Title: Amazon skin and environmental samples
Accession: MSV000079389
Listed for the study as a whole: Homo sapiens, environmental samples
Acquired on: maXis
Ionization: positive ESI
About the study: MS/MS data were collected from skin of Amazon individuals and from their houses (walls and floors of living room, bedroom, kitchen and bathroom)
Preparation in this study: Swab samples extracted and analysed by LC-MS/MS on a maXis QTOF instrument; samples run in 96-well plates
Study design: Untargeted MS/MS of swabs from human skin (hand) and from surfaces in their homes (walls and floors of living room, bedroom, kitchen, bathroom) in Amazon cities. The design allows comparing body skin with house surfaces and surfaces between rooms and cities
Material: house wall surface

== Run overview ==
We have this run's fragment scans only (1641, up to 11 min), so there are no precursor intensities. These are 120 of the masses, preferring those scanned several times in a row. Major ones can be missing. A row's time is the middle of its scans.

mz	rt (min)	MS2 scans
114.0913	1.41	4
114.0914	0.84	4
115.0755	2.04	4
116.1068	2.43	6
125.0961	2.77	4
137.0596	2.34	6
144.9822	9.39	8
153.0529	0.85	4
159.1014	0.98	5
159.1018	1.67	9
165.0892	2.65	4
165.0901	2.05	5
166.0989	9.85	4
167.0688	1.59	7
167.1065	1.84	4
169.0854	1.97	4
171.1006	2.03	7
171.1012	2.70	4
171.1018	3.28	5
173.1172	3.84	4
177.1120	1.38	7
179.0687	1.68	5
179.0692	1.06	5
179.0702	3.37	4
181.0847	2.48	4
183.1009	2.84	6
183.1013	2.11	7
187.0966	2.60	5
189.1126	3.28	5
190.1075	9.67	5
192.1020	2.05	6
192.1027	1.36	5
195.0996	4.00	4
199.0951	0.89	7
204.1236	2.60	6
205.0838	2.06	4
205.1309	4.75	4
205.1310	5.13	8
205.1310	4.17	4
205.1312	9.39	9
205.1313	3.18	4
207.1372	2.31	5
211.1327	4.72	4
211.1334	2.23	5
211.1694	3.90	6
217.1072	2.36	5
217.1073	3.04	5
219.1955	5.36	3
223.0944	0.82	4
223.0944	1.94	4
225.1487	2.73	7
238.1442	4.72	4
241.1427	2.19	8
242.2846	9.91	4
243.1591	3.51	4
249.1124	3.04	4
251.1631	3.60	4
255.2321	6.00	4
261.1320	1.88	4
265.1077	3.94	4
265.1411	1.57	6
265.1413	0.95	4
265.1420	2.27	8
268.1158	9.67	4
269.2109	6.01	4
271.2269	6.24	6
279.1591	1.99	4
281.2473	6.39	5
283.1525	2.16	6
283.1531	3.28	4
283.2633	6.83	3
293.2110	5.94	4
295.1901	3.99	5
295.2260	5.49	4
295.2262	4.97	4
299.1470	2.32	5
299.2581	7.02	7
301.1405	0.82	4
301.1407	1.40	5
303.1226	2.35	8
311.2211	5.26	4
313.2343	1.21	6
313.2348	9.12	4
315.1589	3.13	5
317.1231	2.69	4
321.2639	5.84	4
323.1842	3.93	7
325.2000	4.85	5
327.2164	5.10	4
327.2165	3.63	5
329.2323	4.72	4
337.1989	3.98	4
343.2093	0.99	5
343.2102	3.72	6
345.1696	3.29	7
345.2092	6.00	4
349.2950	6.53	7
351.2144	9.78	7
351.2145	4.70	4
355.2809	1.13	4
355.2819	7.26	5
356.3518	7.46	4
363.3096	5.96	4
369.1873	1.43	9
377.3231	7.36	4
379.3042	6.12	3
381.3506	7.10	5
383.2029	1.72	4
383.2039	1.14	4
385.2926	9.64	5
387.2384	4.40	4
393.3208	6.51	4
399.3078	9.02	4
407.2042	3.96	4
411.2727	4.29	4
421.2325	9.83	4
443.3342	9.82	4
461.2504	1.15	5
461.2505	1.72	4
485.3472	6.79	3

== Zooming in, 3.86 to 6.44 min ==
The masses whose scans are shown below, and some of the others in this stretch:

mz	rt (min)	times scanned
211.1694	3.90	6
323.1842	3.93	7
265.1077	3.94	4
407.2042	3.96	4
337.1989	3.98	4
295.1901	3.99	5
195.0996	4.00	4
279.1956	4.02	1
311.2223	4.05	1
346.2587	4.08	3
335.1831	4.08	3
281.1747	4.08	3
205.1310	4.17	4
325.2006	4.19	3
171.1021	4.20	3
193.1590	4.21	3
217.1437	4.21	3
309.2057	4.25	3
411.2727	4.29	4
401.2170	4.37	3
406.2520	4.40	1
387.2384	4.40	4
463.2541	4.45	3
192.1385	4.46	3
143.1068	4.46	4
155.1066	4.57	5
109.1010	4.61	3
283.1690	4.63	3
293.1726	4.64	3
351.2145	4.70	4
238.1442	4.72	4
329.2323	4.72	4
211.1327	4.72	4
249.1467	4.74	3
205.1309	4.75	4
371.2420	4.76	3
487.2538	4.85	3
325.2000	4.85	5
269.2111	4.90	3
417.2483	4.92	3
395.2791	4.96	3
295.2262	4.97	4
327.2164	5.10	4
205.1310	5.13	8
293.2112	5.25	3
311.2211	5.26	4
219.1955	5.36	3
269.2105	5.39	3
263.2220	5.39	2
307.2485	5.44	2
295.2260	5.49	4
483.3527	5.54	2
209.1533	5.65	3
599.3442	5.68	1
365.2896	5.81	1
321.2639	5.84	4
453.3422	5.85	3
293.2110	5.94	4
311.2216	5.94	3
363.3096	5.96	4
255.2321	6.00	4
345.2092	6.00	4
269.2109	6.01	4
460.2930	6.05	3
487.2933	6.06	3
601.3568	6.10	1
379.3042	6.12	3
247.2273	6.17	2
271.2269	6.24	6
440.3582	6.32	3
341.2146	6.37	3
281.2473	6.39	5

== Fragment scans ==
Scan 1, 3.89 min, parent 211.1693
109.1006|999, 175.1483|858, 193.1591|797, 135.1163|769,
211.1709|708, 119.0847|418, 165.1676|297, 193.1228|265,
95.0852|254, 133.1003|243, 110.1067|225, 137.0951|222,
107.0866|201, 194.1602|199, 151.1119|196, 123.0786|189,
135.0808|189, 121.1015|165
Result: The ion is C13H23O2+.
Assigned peaks: 95.0852 = C7H11+ | 107.0866 = C8H11+ | 109.1006 = C8H13+ | 121.1015 = C9H13+ loss of C4H10O2 | 133.1003 = C10H13+ | 135.1163 = C10H15+ loss of C3H8O2 | 137.0951 = C9H13O+ loss of C4H10O | 151.1119 = C10H15O+ loss of C3H8O | 175.1483 = C13H19+ loss of 2 H2O | 193.1591 = C13H21O+ loss of H2O | 211.1709 = C13H23O2+ (precursor)

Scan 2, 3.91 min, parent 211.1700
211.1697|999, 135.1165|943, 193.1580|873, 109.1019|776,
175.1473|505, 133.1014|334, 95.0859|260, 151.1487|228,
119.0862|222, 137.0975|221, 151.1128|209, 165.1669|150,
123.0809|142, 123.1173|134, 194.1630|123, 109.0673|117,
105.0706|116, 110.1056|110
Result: The ion is C13H23O2+.
Assigned peaks: 95.0859 = C7H11+ | 105.0706 = C8H9+ | 109.1019 = C8H13+ | 123.0809 = C8H11O+ loss of C5H12O | 123.1173 = C9H15+ loss of C4H8O2 | 133.1014 = C10H13+ | 135.1165 = C10H15+ loss of C3H8O2 | 151.1128 = C10H15O+ loss of C3H8O | 151.1487 = C11H19+ loss of C2H4O2 | 175.1473 = C13H19+ loss of 2 H2O | 193.1580 = C13H21O+ loss of H2O | 211.1697 = C13H23O2+ (precursor)

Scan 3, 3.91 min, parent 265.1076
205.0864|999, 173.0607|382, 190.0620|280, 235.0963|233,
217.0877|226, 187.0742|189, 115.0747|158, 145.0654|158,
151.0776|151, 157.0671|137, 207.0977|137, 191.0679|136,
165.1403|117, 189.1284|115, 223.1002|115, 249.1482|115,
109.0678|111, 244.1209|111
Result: The ion is C14H17O5+.
Assigned peaks: 115.0747 = C6H11O2+ | 145.0654 = C10H9O+ | 173.0607 = C11H9O2+ loss of C3H8O3 | 187.0742 = C12H11O2+ loss of C2H6O3 | 190.0620 = C11H10O3+• | 205.0864 = C12H13O3+ loss of C2H4O2 | 235.0963 = C13H15O4+ loss of CH2O

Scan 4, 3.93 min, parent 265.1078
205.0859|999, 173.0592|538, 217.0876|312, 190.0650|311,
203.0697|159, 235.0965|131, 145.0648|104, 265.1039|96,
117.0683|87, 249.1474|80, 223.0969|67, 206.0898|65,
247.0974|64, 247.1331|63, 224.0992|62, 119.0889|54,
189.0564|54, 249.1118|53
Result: The ion is C14H17O5+.
Assigned peaks: 145.0648 = C10H9O+ | 173.0592 = C11H9O2+ loss of C3H8O3 | 203.0697 = C12H11O3+ loss of C2H6O2 | 205.0859 = C12H13O3+ loss of C2H4O2 | 223.0969 = C12H15O4+ loss of C2H2O | 235.0965 = C13H15O4+ loss of CH2O | 247.0974 = C14H15O4+ loss of H2O
Candidates for C14H16O5 [M+H]+, with the chance of each: 13% COC(=O)C=CC=Cc1cc(OC)c(O)c(OC)c1 | 87% not listed

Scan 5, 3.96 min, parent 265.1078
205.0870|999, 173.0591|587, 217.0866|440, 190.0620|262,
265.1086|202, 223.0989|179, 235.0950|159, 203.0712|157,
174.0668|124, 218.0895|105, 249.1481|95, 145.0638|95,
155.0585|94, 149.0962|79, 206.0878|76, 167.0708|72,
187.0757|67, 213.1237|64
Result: The ion is C14H17O5+.
Assigned peaks: 145.0638 = C10H9O+ | 149.0962 = C10H13O+ | 167.0708 = C9H11O3+ loss of C5H6O2 | 173.0591 = C11H9O2+ loss of C3H8O3 | 174.0668 = C11H10O2+• | 187.0757 = C12H11O2+ loss of C2H6O3 | 190.0620 = C11H10O3+• | 203.0712 = C12H11O3+ loss of C2H6O2 | 205.0870 = C12H13O3+ loss of C2H4O2 | 217.0866 = C13H13O3+ loss of CH4O2 | 235.0950 = C13H15O4+ loss of CH2O | 265.1086 = C14H17O5+ (precursor)

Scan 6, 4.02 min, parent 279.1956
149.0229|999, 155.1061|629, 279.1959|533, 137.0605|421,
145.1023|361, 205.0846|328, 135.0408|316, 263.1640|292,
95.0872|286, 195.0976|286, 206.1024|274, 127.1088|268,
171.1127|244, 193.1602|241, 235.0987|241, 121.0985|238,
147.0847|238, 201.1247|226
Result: The ion is C17H27O3+. Some main peaks are unassigned, so the spectrum may be mixed.

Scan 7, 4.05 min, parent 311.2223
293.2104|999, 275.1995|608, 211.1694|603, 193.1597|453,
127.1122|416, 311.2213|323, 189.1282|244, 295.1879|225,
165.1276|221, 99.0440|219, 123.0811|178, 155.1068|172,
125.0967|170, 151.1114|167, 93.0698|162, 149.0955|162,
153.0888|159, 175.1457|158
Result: The ion is C18H31O4+.
Assigned peaks: 93.0698 = C7H9+ | 99.0440 = C5H7O2+ | 123.0811 = C8H11O+ | 125.0967 = C8H13O+ | 127.1122 = C8H15O+ | 149.0955 = C10H13O+ | 151.1114 = C10H15O+ | 155.1068 = C9H15O2+ | 165.1276 = C11H17O+ | 193.1597 = C13H21O+ | 211.1694 = C13H23O2+ | 275.1995 = C18H27O2+ loss of 2 H2O | 293.2104 = C18H29O3+ loss of H2O | 311.2213 = C18H31O4+ (precursor)

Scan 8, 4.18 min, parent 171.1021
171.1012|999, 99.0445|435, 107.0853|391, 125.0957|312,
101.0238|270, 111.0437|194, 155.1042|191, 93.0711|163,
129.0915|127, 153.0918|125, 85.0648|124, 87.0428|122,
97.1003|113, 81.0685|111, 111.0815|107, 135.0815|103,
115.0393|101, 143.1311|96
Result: The ion is C9H15O3+.
Assigned peaks: 85.0648 = C5H9O+ loss of C4H6O2 | 97.1003 = C7H13+ loss of C2H2O3 | 99.0445 = C5H7O2+ loss of C4H8O | 101.0238 = C4H5O3+ loss of C5H10 | 107.0853 = C8H11+ loss of CH2O2 + H2O | 111.0437 = C6H7O2+ loss of C3H8O | 111.0815 = C7H11O+ loss of C2H4O2 | 115.0393 = C5H7O3+ loss of C4H8 | 125.0957 = C8H13O+ loss of CH2O2 | 129.0915 = C7H13O2+ loss of C2H2O | 135.0815 = C9H11O+ loss of 2 H2O | 153.0918 = C9H13O2+ loss of H2O | 171.1012 = C9H15O3+ (precursor)

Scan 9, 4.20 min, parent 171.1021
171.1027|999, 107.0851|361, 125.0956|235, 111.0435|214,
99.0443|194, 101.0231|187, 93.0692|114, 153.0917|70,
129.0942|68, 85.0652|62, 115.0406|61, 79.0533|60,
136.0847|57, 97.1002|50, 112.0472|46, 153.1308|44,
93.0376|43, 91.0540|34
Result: The ion is C9H15O3+.
Assigned peaks: 79.0533 = C6H7+ loss of C3H8O3 | 85.0652 = C5H9O+ loss of C4H6O2 | 91.0540 = C7H7+ | 93.0692 = C7H9+ loss of C2H6O3 | 97.1002 = C7H13+ loss of C2H2O3 | 99.0443 = C5H7O2+ loss of C4H8O | 101.0231 = C4H5O3+ loss of C5H10 | 107.0851 = C8H11+ loss of CH2O2 + H2O | 111.0435 = C6H7O2+ loss of C3H8O | 125.0956 = C8H13O+ loss of CH2O2 | 153.0917 = C9H13O2+ loss of H2O | 171.1027 = C9H15O3+ (precursor)

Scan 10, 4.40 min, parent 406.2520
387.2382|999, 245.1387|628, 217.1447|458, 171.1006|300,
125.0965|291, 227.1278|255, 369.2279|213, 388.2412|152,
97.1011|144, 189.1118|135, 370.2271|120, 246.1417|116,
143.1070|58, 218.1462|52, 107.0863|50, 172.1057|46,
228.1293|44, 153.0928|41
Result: Ion formula probably C20H37O8+. The selected precursor is its M+1 isotope peak.

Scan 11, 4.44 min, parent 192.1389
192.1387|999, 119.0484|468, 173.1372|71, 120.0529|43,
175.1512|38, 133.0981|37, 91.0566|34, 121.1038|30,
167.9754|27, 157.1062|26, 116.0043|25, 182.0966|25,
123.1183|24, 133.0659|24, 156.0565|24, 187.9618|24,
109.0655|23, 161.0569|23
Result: The ion is C12H18NO+. Likely class: Benzene and substituted derivatives.
Assigned peaks: 109.0655 = C7H9O+ loss of C5H9N | 119.0484 = C8H7O+ loss of C4H11N | 192.1387 = C12H18NO+ (precursor)

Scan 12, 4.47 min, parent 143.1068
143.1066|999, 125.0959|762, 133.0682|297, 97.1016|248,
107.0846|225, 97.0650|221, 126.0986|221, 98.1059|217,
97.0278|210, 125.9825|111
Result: Likely formula C8H14O2 ([M+H]+, ion C8H15O2+). Likely class: Lactones.
Assigned peaks: 97.0650 = C6H9O+ loss of C2H6O | 97.1016 = C7H13+ loss of CH2O2 | 107.0846 = C8H11+ loss of 2 H2O | 125.0959 = C8H13O+ loss of H2O | 143.1066 = C8H15O2+ (precursor)
Candidates for C8H14O2 [M+H]+, with the chance of each: 38% CCCC1CCCC(=O)O1 | 12% gamma-Octanolactone, CCCCC1CCC(=O)O1 | 50% not listed

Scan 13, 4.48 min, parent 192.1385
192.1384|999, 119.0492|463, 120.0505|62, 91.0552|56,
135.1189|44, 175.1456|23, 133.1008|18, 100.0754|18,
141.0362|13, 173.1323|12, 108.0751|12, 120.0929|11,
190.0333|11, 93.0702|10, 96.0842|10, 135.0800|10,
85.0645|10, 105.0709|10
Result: The ion is C12H18NO+.
Assigned peaks: 91.0552 = C7H7+ | 119.0492 = C8H7O+ loss of C4H11N | 192.1384 = C12H18NO+ (precursor)

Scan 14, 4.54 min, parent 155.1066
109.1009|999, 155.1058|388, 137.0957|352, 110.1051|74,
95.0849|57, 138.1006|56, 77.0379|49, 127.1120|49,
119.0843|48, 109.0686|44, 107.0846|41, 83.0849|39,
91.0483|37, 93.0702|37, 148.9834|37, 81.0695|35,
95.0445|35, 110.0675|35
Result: Likely formula C9H14O2 ([M+H]+, ion C9H15O2+).
Assigned peaks: 77.0379 = C6H5+ | 95.0849 = C7H11+ loss of C2H4O2 | 107.0846 = C8H11+ loss of CH4O2 | 109.1009 = C8H13+ loss of CH2O2 | 127.1120 = C8H15O+ loss of CO | 137.0957 = C9H13O+ loss of H2O | 155.1058 = C9H15O2+ (precursor)
Candidates for C9H14O2 [M+H]+, with the chance of each: 43% 2-nonen-4-olide, CCCCCC1C=CC(=O)O1 | 5% 2-butan-2-yl-2,3-dihydropyran-6-one, CCC(C)C1CC=CC(=O)O1 | 3% 2-butyl-3-methyl-2H-furan-5-one, CCCCC1OC(=O)C=C1C | 49% not listed

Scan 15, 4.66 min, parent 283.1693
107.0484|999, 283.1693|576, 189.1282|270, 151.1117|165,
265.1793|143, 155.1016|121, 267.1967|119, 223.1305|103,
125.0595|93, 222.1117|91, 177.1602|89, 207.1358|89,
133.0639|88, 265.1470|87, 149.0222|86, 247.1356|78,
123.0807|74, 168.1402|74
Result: The ion is C19H23O2+.
Assigned peaks: 107.0484 = C7H7O+ | 123.0807 = C8H11O+ | 125.0595 = C7H9O2+ | 133.0639 = C9H9O+ | 151.1117 = C10H15O+ | 189.1282 = C13H17O+ loss of C6H6O | 283.1693 = C19H23O2+ (precursor)

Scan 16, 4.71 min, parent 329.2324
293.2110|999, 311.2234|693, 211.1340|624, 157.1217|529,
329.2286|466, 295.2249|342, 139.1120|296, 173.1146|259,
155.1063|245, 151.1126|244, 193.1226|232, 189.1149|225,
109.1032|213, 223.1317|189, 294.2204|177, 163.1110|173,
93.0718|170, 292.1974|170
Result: The ion is C18H33O5+.
Assigned peaks: 139.1120 = C9H15O+ | 151.1126 = C10H15O+ | 155.1063 = C9H15O2+ | 157.1217 = C9H17O2+ | 163.1110 = C11H15O+ | 211.1340 = C12H19O3+ | 293.2110 = C18H29O3+ loss of 2 H2O | 294.2204 = C18H30O3+• | 311.2234 = C18H31O4+ loss of H2O | 329.2286 = C18H33O5+ (precursor)

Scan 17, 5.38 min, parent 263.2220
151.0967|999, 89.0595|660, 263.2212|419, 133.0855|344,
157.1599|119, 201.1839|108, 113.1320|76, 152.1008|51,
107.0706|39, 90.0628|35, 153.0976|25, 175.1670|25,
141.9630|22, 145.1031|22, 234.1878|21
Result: Likely formula C14H30O4 ([M+H]+, ion C14H31O4+). Likely class: Organooxygen compounds.
Assigned peaks: 113.1320 = C8H17+ | 151.0967 = C6H15O4+ | 201.1839 = C12H25O2+ loss of C2H6O2 | 263.2212 = C14H31O4+ (precursor)
Candidates for C14H30O4 [M+H]+, with the chance of each: 50% 2-[2-(2-octoxyethoxy)ethoxy]ethanol, CCCCCCCCOCCOCCOCCO | 4% 2-[2-[2-(2-ethylhexoxy)ethoxy]ethoxy]ethanol, CCCCC(CC)COCCOCCOCCO | 46% not listed

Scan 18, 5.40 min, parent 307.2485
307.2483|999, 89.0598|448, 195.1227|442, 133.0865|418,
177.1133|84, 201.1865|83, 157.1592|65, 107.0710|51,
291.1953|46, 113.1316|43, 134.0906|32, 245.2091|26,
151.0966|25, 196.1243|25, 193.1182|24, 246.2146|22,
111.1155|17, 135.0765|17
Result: The ion is C16H35O5+.
Assigned peaks: 89.0598 = C4H9O2+ | 107.0710 = C4H11O3+ | 113.1316 = C8H17+ | 133.0865 = C6H13O3+ | 151.0966 = C6H15O4+ | 157.1592 = C10H21O+ | 177.1133 = C8H17O4+ | 195.1227 = C8H19O5+ | 307.2483 = C16H35O5+ (precursor)

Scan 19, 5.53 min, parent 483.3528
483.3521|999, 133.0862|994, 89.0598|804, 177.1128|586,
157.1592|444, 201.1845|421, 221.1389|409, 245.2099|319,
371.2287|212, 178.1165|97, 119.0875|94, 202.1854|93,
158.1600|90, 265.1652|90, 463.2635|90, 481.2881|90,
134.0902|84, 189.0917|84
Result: Likely formula C24H50O9 ([M+H]+, ion C24H51O9+). Likely class: Organooxygen compounds.
Assigned peaks: 89.0598 = C4H9O2+ | 133.0862 = C6H13O3+ | 157.1592 = C10H21O+ | 177.1128 = C8H17O4+ | 189.0917 = C12H13O2+ | 201.1845 = C12H25O2+ | 221.1389 = C10H21O5+ | 245.2099 = C14H29O3+ | 265.1652 = C12H25O6+ | 371.2287 = C16H35O9+ | 483.3521 = C24H51O9+ (precursor)
Candidates for C24H50O9 [M+H]+, with the chance of each: 27% CCCCCCCCOCCOCCOCCOCCOCCOCCOCCOCCO | 73% not listed

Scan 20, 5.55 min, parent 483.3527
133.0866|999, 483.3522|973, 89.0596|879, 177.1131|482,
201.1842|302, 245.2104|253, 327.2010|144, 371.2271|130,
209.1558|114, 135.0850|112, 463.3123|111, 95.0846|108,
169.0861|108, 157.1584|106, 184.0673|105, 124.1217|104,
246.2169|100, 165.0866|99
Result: Likely formula C24H50O9 ([M+H]+, ion C24H51O9+). Likely class: Organooxygen compounds.
Assigned peaks: 89.0596 = C4H9O2+ | 95.0846 = C7H11+ | 133.0866 = C6H13O3+ | 157.1584 = C10H21O+ | 169.0861 = C9H13O3+ | 177.1131 = C8H17O4+ | 201.1842 = C12H25O2+ | 245.2104 = C14H29O3+ | 327.2010 = C14H31O8+ | 371.2271 = C16H35O9+ | 483.3522 = C24H51O9+ (precursor)
Candidates for C24H50O9 [M+H]+, with the chance of each: 26% CCCCCCCCOCCOCCOCCOCCOCCOCCOCCOCCO | 74% not listed

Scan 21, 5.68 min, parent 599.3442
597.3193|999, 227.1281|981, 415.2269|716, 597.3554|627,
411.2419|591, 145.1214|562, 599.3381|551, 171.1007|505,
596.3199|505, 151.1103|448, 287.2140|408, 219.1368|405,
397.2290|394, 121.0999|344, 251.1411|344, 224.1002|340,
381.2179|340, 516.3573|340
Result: Ion formula probably C31H51O11+. This ion alone may not settle the call.

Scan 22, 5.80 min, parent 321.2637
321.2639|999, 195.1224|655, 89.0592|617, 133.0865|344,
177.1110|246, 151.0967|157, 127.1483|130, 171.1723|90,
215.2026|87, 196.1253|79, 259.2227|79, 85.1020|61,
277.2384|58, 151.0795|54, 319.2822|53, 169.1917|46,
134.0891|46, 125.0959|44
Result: Likely formula C17H36O5 ([M+H]+, ion C17H37O5+). Likely class: Organooxygen compounds.
Assigned peaks: 85.1020 = C6H13+ | 125.0959 = C8H13O+ | 127.1483 = C9H19+ | 151.0967 = C6H15O4+ | 195.1224 = C8H19O5+ | 277.2384 = C15H33O4+ loss of C2H4O | 321.2639 = C17H37O5+ (precursor)
Candidates for C17H36O5 [M+H]+, with the chance of each: 49% 2-[2-[2-(2-nonoxyethoxy)ethoxy]ethoxy]ethanol, CCCCCCCCCOCCOCCOCCOCCO | 4% 2-[2-[2-[2-(7-methyloctoxy)ethoxy]ethoxy]ethoxy]ethanol, CC(C)CCCCCCOCCOCCOCCOCCO | 4% 2-[2-[2-[2-(2-methyloctoxy)ethoxy]ethoxy]ethoxy]ethanol, CCCCCCC(C)COCCOCCOCCOCCO | 4% 2-[2-[2-[2-(3-methyloctoxy)ethoxy]ethoxy]ethoxy]ethanol, CCCCCC(C)CCOCCOCCOCCOCCO | 3% 2-[2-[2-[2-(6-methyloctoxy)ethoxy]ethoxy]ethoxy]ethanol, CCC(C)CCCCCOCCOCCOCCOCCO | 36% not listed

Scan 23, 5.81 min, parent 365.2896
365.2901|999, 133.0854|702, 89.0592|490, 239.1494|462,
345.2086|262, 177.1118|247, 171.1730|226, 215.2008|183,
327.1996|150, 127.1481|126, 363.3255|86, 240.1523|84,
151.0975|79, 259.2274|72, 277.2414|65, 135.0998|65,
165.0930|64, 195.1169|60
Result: Likely formula C19H40O6 ([M+H]+, ion C19H41O6+). Likely class: Organooxygen compounds.
Assigned peaks: 89.0592 = C4H9O2+ | 127.1481 = C9H19+ | 133.0854 = C6H13O3+ | 151.0975 = C6H15O4+ | 177.1118 = C8H17O4+ | 215.2008 = C13H27O2+ | 239.1494 = C10H23O6+ | 259.2274 = C15H31O3+ | 365.2901 = C19H41O6+ (precursor)
Candidates for C19H40O6 [M+H]+, with the chance of each: 48% 3,6,9,12,15-Pentaoxatetracosan-1-ol, CCCCCCCCCOCCOCCOCCOCCOCCO | 6% CC(C)CCCCCCOCCOCCOCCOCCOCCO | 4% CCCCCC(C)CCOCCOCCOCCOCCOCCO | 4% CCCCCCC(C)COCCOCCOCCOCCOCCO | 38% not listed

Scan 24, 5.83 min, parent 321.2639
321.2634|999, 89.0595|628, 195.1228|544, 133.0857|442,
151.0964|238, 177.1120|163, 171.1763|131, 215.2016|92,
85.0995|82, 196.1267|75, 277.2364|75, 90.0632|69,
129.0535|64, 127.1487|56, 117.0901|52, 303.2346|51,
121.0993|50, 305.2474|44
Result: Likely formula C17H36O5 ([M+H]+, ion C17H37O5+).
Assigned peaks: 117.0901 = C6H13O2+ | 127.1487 = C9H19+ | 151.0964 = C6H15O4+ | 195.1228 = C8H19O5+ | 215.2016 = C13H27O2+ | 277.2364 = C15H33O4+ loss of C2H4O | 321.2634 = C17H37O5+ (precursor)
Candidates for C17H36O5 [M+H]+, with the chance of each: 49% 2-[2-[2-(2-nonoxyethoxy)ethoxy]ethoxy]ethanol, CCCCCCCCCOCCOCCOCCOCCO | 4% 2-[2-[2-[2-(7-methyloctoxy)ethoxy]ethoxy]ethoxy]ethanol, CC(C)CCCCCCOCCOCCOCCOCCO | 4% 2-[2-[2-[2-(2-methyloctoxy)ethoxy]ethoxy]ethoxy]ethanol, CCCCCCC(C)COCCOCCOCCOCCO | 4% 2-[2-[2-[2-(3-methyloctoxy)ethoxy]ethoxy]ethoxy]ethanol, CCCCCC(C)CCOCCOCCOCCOCCO | 3% 2-[2-[2-[2-(6-methyloctoxy)ethoxy]ethoxy]ethoxy]ethanol, CCC(C)CCCCCOCCOCCOCCOCCO | 36% not listed

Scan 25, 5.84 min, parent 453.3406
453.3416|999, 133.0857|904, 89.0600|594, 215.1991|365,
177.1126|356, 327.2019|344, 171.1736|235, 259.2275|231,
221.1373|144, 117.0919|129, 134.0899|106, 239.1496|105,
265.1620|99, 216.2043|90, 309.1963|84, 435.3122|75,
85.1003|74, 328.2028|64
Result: Likely formula C23H48O8 ([M+H]+, ion C23H49O8+). Likely class: Organooxygen compounds.
Assigned peaks: 85.1003 = C6H13+ | 89.0600 = C4H9O2+ | 117.0919 = C6H13O2+ | 133.0857 = C6H13O3+ | 171.1736 = C11H23O+ | 177.1126 = C8H17O4+ | 221.1373 = C10H21O5+ | 239.1496 = C10H23O6+ | 259.2275 = C15H31O3+ | 327.2019 = C14H31O8+ | 453.3416 = C23H49O8+ (precursor)
Candidates for C23H48O8 [M+H]+, with the chance of each: 27% CCCCCCCCCOCCOCCOCCOCCOCCOCCOCCO | 73% not listed

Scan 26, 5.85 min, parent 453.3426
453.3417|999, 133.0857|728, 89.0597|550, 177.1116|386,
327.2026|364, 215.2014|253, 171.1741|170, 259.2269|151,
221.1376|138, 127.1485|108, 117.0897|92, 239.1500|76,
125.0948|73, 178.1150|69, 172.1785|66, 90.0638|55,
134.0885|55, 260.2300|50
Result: Likely formula C23H48O8 ([M+H]+, ion C23H49O8+). Likely class: Organooxygen compounds.
Assigned peaks: 89.0597 = C4H9O2+ | 127.1485 = C9H19+ | 133.0857 = C6H13O3+ | 171.1741 = C11H23O+ | 177.1116 = C8H17O4+ | 215.2014 = C13H27O2+ | 221.1376 = C10H21O5+ | 239.1500 = C10H23O6+ | 259.2269 = C15H31O3+ | 327.2026 = C14H31O8+ | 453.3417 = C23H49O8+ (precursor)
Candidates for C23H48O8 [M+H]+, with the chance of each: 27% CCCCCCCCCOCCOCCOCCOCCOCCOCCOCCO | 73% not listed

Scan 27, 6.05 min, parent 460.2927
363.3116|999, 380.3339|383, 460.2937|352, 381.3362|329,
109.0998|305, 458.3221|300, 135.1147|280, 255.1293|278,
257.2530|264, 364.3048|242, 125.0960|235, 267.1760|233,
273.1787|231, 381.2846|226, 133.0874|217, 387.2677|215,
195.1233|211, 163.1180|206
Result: Losses from the precursor: SO3 to 380.3339.

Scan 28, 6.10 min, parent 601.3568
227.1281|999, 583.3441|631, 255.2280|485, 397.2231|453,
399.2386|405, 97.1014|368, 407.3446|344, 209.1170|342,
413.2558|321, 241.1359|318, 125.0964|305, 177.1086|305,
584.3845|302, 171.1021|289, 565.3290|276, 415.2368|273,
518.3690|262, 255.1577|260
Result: Losses from the precursor: H2O to 583.3441. Fragments with one fitting formula: 171.1021 C9H15O3+, 125.0964 C8H13O+, 97.1014 C7H13+.

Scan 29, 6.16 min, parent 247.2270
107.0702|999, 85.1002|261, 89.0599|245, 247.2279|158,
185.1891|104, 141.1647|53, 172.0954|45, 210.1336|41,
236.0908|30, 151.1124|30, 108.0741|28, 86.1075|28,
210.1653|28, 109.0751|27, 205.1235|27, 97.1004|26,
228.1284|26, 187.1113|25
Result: Likely formula C14H30O3 ([M+H]+, ion C14H31O3+). Likely class: Organooxygen compounds.
Assigned peaks: 85.1002 = C6H13+ | 107.0702 = C4H11O3+ | 141.1647 = C10H21+ | 185.1891 = C12H25O+ loss of C2H6O2 | 247.2279 = C14H31O3+ (precursor)
Candidates for C14H30O3 [M+H]+, with the chance of each: 42% 2-(2-decoxyethoxy)ethanol, CCCCCCCCCCOCCOCCO | 58% not listed

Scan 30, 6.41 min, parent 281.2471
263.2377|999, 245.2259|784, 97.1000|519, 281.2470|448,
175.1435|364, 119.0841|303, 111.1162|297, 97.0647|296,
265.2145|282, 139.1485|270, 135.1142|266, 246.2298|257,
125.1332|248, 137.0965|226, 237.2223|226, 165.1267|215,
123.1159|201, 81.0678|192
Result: Lipid FA 18:2 (C18H32O2, [M+H]+); chains and positions are not fixed.
Assigned peaks: 97.0647 = C6H9O+ | 111.1162 = C8H15+ | 123.1159 = C9H15+ | 125.1332 = C9H17+ | 137.0965 = C9H13O+ | 139.1485 = C10H19+ | 165.1267 = C11H17O+ | 237.2223 = C16H29O+ loss of C2H4O | 245.2259 = C18H29+ loss of 2 H2O | 263.2377 = C18H31O+ loss of H2O | 265.2145 = C17H29O2+ loss of CH4 | 281.2470 = C18H33O2+ (precursor)

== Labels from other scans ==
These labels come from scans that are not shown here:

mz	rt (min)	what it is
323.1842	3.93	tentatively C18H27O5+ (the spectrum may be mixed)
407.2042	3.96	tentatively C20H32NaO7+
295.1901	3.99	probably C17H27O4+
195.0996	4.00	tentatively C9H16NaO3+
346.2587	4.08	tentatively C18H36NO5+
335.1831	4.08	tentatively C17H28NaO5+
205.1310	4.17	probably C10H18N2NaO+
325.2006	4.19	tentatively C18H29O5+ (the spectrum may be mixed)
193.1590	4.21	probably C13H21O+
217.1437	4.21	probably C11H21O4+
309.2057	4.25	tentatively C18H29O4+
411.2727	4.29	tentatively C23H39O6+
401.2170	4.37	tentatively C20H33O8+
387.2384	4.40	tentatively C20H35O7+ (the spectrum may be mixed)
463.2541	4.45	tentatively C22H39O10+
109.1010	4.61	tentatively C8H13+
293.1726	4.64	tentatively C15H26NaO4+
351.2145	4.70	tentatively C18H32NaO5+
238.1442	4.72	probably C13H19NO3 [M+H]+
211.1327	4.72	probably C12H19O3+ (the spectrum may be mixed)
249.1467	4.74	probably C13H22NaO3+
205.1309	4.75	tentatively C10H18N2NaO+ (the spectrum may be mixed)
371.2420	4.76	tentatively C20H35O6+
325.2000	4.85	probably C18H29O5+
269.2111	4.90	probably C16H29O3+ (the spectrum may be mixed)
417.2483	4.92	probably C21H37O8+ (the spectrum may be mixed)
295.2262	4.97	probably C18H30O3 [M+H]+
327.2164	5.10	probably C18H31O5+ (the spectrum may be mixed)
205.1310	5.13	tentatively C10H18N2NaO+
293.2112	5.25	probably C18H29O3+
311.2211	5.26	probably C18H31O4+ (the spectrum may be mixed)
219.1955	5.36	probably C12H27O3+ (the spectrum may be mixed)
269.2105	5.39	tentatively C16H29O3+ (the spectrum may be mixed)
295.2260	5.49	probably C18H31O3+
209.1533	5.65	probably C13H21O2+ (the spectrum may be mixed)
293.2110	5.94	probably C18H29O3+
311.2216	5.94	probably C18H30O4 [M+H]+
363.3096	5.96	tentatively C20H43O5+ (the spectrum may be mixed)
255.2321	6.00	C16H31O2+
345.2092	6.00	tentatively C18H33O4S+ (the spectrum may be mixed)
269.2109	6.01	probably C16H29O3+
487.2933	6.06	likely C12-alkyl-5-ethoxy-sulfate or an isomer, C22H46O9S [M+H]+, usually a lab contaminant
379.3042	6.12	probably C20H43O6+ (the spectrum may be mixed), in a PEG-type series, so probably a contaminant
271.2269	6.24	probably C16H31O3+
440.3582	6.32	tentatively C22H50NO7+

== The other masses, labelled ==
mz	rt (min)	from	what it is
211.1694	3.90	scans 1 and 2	C13H23O2+
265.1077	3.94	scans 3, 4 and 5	C14H17O5+
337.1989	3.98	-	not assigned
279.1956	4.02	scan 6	probably C17H27O3+ (the spectrum may be mixed)
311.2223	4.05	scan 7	C18H31O4+
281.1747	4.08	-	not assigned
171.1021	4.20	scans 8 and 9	C9H15O3+
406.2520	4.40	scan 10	perhaps an isotope peak of C20H37O8+
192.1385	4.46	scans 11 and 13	C12H18NO+
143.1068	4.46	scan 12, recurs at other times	probably C8H14O2 [M+H]+ (perhaps background, or a peak's tail)
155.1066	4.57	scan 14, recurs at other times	probably C9H14O2 [M+H]+ (perhaps background, or a peak's tail)
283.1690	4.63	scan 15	C19H23O2+
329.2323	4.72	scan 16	C18H33O5+
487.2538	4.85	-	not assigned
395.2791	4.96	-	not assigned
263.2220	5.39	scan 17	probably C14H30O4 [M+H]+
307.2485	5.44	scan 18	C16H35O5+
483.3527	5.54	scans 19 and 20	probably C24H50O9 [M+H]+
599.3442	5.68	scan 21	tentatively C31H51O11+
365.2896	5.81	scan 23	probably C19H40O6 [M+H]+
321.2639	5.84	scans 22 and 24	probably C17H36O5 [M+H]+
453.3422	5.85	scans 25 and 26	probably C23H48O8 [M+H]+
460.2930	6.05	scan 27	not assigned
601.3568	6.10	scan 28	not assigned
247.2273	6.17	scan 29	probably C14H30O3 [M+H]+, in a PEG-type series, so probably a contaminant
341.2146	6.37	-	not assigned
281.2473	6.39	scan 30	FA 18:2, C18H32O2 [M+H]+